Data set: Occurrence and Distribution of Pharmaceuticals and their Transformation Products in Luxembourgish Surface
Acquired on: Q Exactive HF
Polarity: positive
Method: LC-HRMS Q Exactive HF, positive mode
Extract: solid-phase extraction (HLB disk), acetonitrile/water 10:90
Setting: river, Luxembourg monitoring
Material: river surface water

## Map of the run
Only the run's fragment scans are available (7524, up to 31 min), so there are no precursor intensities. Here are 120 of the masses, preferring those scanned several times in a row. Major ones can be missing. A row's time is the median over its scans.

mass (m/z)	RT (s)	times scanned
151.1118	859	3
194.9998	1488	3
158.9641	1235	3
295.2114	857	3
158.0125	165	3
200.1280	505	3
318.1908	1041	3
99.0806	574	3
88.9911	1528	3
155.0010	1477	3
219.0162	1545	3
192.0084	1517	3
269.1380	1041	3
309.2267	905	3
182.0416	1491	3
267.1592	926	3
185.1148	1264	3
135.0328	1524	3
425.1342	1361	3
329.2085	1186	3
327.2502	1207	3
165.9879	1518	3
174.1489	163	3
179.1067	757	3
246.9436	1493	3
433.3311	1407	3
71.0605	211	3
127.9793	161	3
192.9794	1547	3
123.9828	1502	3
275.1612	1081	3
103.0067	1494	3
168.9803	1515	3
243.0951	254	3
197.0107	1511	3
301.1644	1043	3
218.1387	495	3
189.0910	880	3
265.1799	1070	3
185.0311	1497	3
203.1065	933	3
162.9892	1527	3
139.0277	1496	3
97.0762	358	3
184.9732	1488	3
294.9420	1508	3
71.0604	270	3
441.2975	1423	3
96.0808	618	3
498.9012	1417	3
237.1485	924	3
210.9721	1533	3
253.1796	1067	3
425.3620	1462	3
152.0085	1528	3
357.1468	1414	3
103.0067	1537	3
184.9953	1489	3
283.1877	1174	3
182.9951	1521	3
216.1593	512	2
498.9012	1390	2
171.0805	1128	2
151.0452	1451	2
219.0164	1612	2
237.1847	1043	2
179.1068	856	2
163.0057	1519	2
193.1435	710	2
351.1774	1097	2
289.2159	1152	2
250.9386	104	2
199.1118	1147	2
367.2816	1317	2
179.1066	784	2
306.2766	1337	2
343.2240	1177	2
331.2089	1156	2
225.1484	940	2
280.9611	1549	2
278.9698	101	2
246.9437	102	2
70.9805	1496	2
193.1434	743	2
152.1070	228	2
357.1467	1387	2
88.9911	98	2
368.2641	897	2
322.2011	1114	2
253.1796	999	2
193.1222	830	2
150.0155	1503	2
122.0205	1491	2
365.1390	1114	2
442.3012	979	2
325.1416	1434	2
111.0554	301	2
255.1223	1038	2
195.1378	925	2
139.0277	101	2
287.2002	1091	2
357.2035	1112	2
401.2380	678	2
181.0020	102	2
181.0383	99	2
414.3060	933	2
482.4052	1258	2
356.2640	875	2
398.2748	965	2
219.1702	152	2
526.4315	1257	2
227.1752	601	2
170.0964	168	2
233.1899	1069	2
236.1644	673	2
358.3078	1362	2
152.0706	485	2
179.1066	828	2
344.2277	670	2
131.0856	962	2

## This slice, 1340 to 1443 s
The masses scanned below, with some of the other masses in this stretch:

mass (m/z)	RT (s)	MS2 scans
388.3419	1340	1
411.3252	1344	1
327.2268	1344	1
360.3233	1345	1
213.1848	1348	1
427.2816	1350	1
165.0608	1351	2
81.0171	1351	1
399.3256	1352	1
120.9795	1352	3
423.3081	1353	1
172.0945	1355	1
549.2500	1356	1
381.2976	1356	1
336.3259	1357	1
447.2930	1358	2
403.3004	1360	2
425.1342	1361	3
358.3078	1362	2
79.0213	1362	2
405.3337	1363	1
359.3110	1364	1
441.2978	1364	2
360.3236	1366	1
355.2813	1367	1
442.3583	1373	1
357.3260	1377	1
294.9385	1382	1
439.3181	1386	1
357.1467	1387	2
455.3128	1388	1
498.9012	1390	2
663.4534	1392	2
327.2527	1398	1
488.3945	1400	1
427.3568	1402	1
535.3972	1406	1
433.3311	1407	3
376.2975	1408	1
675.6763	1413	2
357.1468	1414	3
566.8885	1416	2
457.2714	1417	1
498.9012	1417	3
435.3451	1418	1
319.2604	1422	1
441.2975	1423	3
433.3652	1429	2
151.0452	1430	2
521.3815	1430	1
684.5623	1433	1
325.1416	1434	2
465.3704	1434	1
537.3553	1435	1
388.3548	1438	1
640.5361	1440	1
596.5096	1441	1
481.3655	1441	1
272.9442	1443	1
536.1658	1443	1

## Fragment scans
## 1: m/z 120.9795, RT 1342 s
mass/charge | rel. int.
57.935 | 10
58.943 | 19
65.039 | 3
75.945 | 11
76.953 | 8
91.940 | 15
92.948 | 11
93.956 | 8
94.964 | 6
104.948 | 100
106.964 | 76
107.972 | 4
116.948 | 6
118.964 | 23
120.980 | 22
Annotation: Reads as inorganic or metal-containing ion.

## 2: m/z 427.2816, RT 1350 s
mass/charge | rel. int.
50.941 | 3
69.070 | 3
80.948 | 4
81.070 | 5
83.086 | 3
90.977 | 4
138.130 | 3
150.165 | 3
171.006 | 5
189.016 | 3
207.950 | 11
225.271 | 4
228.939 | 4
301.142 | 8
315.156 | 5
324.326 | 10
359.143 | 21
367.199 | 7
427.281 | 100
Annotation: Small ions: 83.086 C6H11+, 81.070 C6H9+, 69.070 C5H9+.

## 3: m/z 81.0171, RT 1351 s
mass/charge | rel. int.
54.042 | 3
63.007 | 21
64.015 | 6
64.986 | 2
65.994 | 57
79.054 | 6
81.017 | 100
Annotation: Neutral losses: H2O to 63.007.

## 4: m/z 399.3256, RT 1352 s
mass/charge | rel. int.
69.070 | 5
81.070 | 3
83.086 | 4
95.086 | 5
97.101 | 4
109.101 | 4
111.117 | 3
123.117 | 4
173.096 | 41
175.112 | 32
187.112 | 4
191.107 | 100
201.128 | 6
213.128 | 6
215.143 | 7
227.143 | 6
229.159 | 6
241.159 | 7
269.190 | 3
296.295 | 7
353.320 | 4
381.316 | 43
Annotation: C27H43O2+; most likely C27H42O2 as [M+H]+. No structure assigned. Likely class: Steroids and steroid derivatives.
Possible structures for C27H42O2 [M+H]+ (probability): CC(C)CCCC(C)C1CCC2C3=C(CCC21C)C1(C)CCC(O)CC1=CC3=O 44%; CC1=C(C=CC2=CCCC3(C)C2CCC3C(C)CCCC(C)C)CC(O)CC1=O 6%; something else 50%
Peak assignments: m/z 381.316 C27H41O+; m/z 241.159 C17H21O+; m/z 229.159 C16H21O+; m/z 227.143 C16H19O+; m/z 215.143 C15H19O+; m/z 213.128 C15H17O+; m/z 201.128 C14H17O+; m/z 191.107 C12H15O2+; m/z 187.112 C13H15O+; m/z 175.112 C12H15O+; m/z 173.096 C12H13O+; m/z 109.101 C8H13+; m/z 97.101 C7H13+; m/z 95.086 C7H11+; m/z 69.070 C5H9+

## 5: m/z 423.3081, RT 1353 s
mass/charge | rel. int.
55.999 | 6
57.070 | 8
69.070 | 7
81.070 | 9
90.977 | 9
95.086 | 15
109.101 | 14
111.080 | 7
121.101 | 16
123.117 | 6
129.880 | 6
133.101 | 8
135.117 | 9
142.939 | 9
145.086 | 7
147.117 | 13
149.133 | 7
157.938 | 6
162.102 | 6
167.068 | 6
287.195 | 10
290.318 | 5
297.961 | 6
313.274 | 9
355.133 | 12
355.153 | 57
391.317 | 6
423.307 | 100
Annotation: Small ions: 162.102 C9H12N3+, 149.133 C11H17+, 147.117 C11H15+, 135.117 C10H15+, 133.101 C10H13+, 123.117 C9H15+, 121.101 C9H13+, 109.101 C8H13+, 95.086 C7H11+, 81.070 C6H9+, 69.070 C5H9+, 57.070 C4H9+.

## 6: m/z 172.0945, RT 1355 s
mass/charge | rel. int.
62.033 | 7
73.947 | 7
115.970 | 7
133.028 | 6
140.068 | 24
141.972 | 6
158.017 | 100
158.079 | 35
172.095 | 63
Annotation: Likely magnesium adduct ion: MgC7H16O3+.

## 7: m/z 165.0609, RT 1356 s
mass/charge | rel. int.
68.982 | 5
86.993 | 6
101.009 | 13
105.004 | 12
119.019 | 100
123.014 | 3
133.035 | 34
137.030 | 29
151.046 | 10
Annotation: Likely magnesium adduct ion: MgC4H13O5+.

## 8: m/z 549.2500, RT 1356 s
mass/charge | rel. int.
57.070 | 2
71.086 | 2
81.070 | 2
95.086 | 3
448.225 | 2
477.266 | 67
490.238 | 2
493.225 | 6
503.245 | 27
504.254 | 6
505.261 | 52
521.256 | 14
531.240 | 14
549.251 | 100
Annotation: [M+H]+ of C33H32N4O4; a weak lead is C=Cc1c(C)c2cc3nc4c5c6nc(cc7[nH]c(cc1[nH]2)c(C)c7CC)C(C)=C6C(=O)OC5(O)C(=O)CCC4C3C or something close to it. Likely class: Tetrapyrroles and derivatives.
Possible structures for C33H32N4O4 [M+H]+ (probability): C=Cc1c(C)c2cc3nc4c5c6nc(cc7[nH]c(cc1[nH]2)c(C)c7CC)C(C)=C6C(=O)OC5(O)C(=O)CCC4C3C 35%; C=CC1=C(C)c2cc3[nH]c(c4c5[nH]c(cc6nc(cc1n2)C(C)=C6CC)c(C)c5C(=O)OC4=O)C(CCC=O)C3C (in silico) 4%; something else 61%
Peak assignments: m/z 549.251 precursor; m/z 531.240 C33H31N4O3+; m/z 521.256 C32H33N4O3+; m/z 505.261 C32H33N4O2+; m/z 503.245 C32H31N4O2+; m/z 493.225 C30H29N4O3+; m/z 477.266 C31H33N4O+

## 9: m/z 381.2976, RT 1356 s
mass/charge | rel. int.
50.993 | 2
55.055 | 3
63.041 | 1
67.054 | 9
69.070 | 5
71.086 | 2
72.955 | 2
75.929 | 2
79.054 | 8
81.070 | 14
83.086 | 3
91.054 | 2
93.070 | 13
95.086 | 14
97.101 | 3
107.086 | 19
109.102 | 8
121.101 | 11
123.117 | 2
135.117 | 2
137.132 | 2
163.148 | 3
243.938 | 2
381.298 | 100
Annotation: Small ions: 163.148 C12H19+, 137.132 C10H17+, 135.117 C10H15+, 123.117 C9H15+, 121.101 C9H13+, 109.102 C8H13+, 107.086 C8H11+, 97.101 C7H13+, 95.086 C7H11+, 93.070 C7H9+, 91.054 C7H7+, 83.086 C6H11+, 81.070 C6H9+, 79.054 C6H7+, 71.086 C5H11+, 69.070 C5H9+, 67.054 C5H7+, 55.055 C4H7+.

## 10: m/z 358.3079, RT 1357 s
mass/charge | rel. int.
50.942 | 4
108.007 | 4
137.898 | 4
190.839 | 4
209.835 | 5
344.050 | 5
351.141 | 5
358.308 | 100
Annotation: Ion formula C22H41NNaO+; adduct and structure open. Another ion of the same compound would help confirm this.

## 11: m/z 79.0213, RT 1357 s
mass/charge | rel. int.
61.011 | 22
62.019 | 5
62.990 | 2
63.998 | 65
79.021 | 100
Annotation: [M+H]+ of C2H6OS: Dimethyl sulfoxide, C[S+](C)[O-].
Possible structures for C2H6OS [M+H]+ (probability): Dimethyl sulfoxide, C[S+](C)[O-] 90%; something else 10%
Peak assignments: m/z 79.021 precursor; m/z 61.011 C2H5S+

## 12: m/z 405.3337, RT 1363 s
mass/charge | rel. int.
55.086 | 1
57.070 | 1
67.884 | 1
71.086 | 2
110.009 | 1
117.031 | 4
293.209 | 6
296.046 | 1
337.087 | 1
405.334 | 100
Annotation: Small ions: 71.086 C5H11+, 57.070 C4H9+. Ranked ion formulas (unconfirmed): C24H46NaO3+ 0.09.

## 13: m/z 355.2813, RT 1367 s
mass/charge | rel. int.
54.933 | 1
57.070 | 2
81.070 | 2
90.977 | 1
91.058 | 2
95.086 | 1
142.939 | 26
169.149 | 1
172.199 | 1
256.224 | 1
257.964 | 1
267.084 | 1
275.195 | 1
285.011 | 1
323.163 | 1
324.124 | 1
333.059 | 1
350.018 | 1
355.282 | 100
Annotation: Small ions: 81.070 C6H9+, 57.070 C4H9+.

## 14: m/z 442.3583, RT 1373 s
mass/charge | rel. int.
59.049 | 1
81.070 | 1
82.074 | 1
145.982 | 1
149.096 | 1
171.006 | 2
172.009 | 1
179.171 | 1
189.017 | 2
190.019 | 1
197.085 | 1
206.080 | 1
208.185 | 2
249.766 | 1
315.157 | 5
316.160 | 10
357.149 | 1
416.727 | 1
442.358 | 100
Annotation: Small ions: 149.096 C10H13O+, 81.070 C6H9+, 59.049 C3H7O+.

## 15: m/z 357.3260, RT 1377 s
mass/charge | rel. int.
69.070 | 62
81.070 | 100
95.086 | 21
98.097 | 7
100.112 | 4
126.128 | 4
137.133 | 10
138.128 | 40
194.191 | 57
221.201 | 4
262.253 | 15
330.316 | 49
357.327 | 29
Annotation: C24H41N2+; most likely C24H40N2 as [M+H]+. No structure assigned.
Peak assignments: m/z 357.327 precursor; m/z 330.316 C23H40N+; m/z 262.253 C18H32N+; m/z 194.191 C13H24N+; m/z 138.128 C9H16N+; m/z 137.133 C10H17+; m/z 98.097 C6H12N+; m/z 95.086 C7H11+; m/z 81.070 C6H9+; m/z 69.070 C5H9+

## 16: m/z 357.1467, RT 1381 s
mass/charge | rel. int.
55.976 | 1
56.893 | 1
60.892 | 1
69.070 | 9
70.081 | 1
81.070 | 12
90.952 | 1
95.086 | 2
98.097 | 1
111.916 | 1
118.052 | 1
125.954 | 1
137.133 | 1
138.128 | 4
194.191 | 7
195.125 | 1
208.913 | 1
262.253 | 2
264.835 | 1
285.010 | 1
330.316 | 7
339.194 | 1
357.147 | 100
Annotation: Small ions: 138.128 C9H16N+, 137.133 C10H17+, 98.097 C6H12N+, 95.086 C7H11+, 81.070 C6H9+, 69.070 C5H9+.

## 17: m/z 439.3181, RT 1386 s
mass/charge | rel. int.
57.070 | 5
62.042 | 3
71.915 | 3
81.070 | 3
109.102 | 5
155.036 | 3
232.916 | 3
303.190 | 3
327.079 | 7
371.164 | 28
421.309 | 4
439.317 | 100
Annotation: Ion formula probably C27H44NaO3+.

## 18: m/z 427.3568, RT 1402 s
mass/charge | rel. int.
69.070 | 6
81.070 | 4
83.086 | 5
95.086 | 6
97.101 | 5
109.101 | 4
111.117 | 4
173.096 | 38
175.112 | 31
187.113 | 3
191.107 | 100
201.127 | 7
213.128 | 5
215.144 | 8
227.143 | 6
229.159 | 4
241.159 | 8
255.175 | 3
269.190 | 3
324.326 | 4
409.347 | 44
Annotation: C29H47O2+; most likely C29H46O2 as [M+H]+. No structure assigned. Likely class: Steroids and steroid derivatives.
Possible structures for C29H46O2 [M+H]+ (probability): CCC(CCC(C)C1CCC2C3=C(CCC21C)C1(C)CCC(O)CC1=CC3=O)C(C)C 31%; something else 69%
Peak assignments: m/z 409.347 C29H45O+; m/z 241.159 C17H21O+; m/z 229.159 C16H21O+; m/z 227.143 C16H19O+; m/z 215.144 C15H19O+; m/z 213.128 C15H17O+; m/z 201.127 C14H17O+; m/z 191.107 C12H15O2+; m/z 175.112 C12H15O+; m/z 173.096 C12H13O+; m/z 97.101 C7H13+; m/z 95.086 C7H11+; m/z 83.086 C6H11+; m/z 69.070 C5H9+

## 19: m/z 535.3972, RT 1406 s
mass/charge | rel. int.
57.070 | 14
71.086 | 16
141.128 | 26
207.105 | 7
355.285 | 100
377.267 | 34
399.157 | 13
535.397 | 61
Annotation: Ion formula probably C30H56NaO6+.
Peak assignments: m/z 535.397 precursor; m/z 377.267 C21H38NaO4+; m/z 355.285 C21H39O4+; m/z 141.128 C9H17O+; m/z 71.086 C5H11+; m/z 57.070 C4H9+

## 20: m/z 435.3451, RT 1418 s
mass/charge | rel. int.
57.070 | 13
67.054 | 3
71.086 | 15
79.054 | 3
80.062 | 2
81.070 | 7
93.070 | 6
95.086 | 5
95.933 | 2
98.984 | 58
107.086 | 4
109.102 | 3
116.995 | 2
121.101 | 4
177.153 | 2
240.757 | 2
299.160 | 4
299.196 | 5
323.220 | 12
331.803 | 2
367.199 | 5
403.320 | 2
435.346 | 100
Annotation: Small ions: 121.101 C9H13+, 107.086 C8H11+, 95.086 C7H11+, 93.070 C7H9+, 81.070 C6H9+, 79.054 C6H7+, 71.086 C5H11+, 67.054 C5H7+, 57.070 C4H9+. Ranked ion formulas (unconfirmed): C25H48NaO4+ 0.09.

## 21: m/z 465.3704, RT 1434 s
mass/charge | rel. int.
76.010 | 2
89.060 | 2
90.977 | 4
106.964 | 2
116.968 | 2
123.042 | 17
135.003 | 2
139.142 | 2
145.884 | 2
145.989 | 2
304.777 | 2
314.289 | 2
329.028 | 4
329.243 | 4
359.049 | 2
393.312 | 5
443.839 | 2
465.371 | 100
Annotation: Ion formula probably C30H50NaO2+.

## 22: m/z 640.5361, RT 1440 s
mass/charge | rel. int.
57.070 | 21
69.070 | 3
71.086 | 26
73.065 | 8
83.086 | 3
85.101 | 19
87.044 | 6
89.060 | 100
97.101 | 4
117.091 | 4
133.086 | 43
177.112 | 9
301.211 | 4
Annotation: [M+NH4]+ of C34H70O9; a weak lead is CCCCCCCCCCCCCCCCCCOCCOCCOCCOCCOCCOCCOCCOCCO or something close to it. Likely class: Organooxygen compounds.
Possible structures for C34H70O9 [M+NH4]+ (probability): CCCCCCCCCCCCCCCCCCOCCOCCOCCOCCOCCOCCOCCOCCO 37%; something else 63%
Peak assignments: m/z 97.101 C7H13+; m/z 87.044 C4H7O2+; m/z 85.101 C6H13+; m/z 73.065 C4H9O+; m/z 71.086 C5H11+; m/z 57.070 C4H9+

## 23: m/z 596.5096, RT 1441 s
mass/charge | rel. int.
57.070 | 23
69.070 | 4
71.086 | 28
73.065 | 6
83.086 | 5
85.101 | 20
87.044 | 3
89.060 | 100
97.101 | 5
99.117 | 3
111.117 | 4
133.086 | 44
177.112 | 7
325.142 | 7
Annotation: C32H70NO8+; most likely C32H66O8 as [M+NH4]+. No structure assigned. Likely class: Organooxygen compounds.
Possible structures for C32H66O8 [M+NH4]+ (probability): CCCCCCCCCCCCCCCCCCOCCOCCOCCOCCOCCOCCOCCO 51%; something else 49%
Peak assignments: m/z 111.117 C8H15+; m/z 97.101 C7H13+; m/z 85.101 C6H13+; m/z 83.086 C6H11+; m/z 73.065 C4H9O+; m/z 71.086 C5H11+; m/z 57.070 C4H9+

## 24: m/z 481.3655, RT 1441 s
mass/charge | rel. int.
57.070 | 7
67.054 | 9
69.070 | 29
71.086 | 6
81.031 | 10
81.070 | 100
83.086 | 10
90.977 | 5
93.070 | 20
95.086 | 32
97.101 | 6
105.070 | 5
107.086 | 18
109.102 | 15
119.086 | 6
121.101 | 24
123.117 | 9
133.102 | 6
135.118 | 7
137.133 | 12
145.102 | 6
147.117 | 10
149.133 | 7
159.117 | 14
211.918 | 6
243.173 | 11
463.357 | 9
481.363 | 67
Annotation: Ranked ion formulas (unconfirmed): C32H49O3+ 0.69; C30H50NaO3+ 0.24. Assuming C32H49O3+: fragment formulas: 463.357 C32H47O2+, 159.117 C12H15+, 149.133 C11H17+, 147.117 C11H15+, 145.102 C11H13+, 137.133 C10H17+, 135.118 C10H15+, 133.102 C10H13+, 123.117 C9H15+, 121.101 C9H13+, 119.086 C9H11+, 109.102 C8H13+, 107.086 C8H11+, 105.070 C8H9+, 97.101 C7H13+, 95.086 C7H11+, 93.070 C7H9+, 83.086 C6H11+, 81.070 C6H9+, 71.086 C5H11+, 69.070 C5H9+, 67.054 C5H7+, 57.070 C4H9+.

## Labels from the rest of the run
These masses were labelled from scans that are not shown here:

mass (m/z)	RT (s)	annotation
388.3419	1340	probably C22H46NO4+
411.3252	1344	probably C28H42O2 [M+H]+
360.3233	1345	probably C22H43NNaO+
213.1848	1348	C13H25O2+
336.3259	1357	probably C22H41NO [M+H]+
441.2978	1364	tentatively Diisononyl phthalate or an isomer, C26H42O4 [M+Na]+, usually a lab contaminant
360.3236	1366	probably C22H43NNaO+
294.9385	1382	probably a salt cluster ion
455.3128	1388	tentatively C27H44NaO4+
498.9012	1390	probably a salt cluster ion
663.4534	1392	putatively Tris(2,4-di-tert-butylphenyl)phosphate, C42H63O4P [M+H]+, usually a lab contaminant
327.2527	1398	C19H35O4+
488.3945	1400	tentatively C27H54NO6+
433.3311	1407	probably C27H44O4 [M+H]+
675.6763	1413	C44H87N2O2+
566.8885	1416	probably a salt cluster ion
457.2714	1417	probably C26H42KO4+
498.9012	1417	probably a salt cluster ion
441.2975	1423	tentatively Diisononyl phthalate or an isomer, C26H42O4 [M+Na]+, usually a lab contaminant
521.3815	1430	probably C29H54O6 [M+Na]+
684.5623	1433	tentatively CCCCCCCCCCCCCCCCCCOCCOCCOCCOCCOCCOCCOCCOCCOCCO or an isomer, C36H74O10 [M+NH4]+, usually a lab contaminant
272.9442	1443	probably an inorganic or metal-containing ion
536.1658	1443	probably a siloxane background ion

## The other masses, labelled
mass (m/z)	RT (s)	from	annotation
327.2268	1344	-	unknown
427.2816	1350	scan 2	unknown
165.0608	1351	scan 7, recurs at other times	probably a magnesium adduct ion (perhaps background, or a peak's tail)
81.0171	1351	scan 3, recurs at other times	unknown (perhaps background, or a peak's tail)
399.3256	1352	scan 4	probably C27H42O2 [M+H]+
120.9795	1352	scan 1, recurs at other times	probably an inorganic or metal-containing ion (perhaps background, or a peak's tail)
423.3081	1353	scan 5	unknown
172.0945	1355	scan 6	probably a magnesium adduct ion
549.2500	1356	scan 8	tentatively C=Cc1c(C)c2cc3nc4c5c6nc(cc7[nH]c(cc1[nH]2)c(C)c7CC)C(C)=C6C(=O)OC5(O)C(=O)CCC4C3C or an isomer, C33H32N4O4 [M+H]+
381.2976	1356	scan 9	unknown
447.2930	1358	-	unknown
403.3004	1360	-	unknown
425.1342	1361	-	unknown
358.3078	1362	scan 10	probably C22H41NNaO+
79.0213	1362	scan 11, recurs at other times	Dimethyl sulfoxide, C2H6OS [M+H]+, usually a lab contaminant (perhaps background, or a peak's tail)
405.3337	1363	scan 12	unknown
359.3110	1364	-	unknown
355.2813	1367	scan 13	unknown
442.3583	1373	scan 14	unknown
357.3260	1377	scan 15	probably C24H40N2 [M+H]+
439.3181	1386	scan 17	tentatively C27H44NaO3+
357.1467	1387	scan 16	unknown
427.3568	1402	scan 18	probably C29H46O2 [M+H]+
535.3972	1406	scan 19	tentatively C30H56NaO6+
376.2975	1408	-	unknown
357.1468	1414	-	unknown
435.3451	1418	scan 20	unknown
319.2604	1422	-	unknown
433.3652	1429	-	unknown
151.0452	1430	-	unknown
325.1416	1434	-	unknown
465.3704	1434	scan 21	tentatively C30H50NaO2+
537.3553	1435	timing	probably [M+K]+ of the molecule that gives 521.3815 (C29H54O6)
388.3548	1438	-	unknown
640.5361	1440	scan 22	tentatively CCCCCCCCCCCCCCCCCCOCCOCCOCCOCCOCCOCCOCCOCCO or an isomer, C34H70O9 [M+NH4]+, usually a lab contaminant
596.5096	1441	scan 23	probably C32H66O8 [M+NH4]+
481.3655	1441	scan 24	unknown

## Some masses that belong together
- At 1430 s, 2 masses probably come from one molecule, C29H54O6: 521.3815 [M+Na]+ and 537.3553 [M+K]+.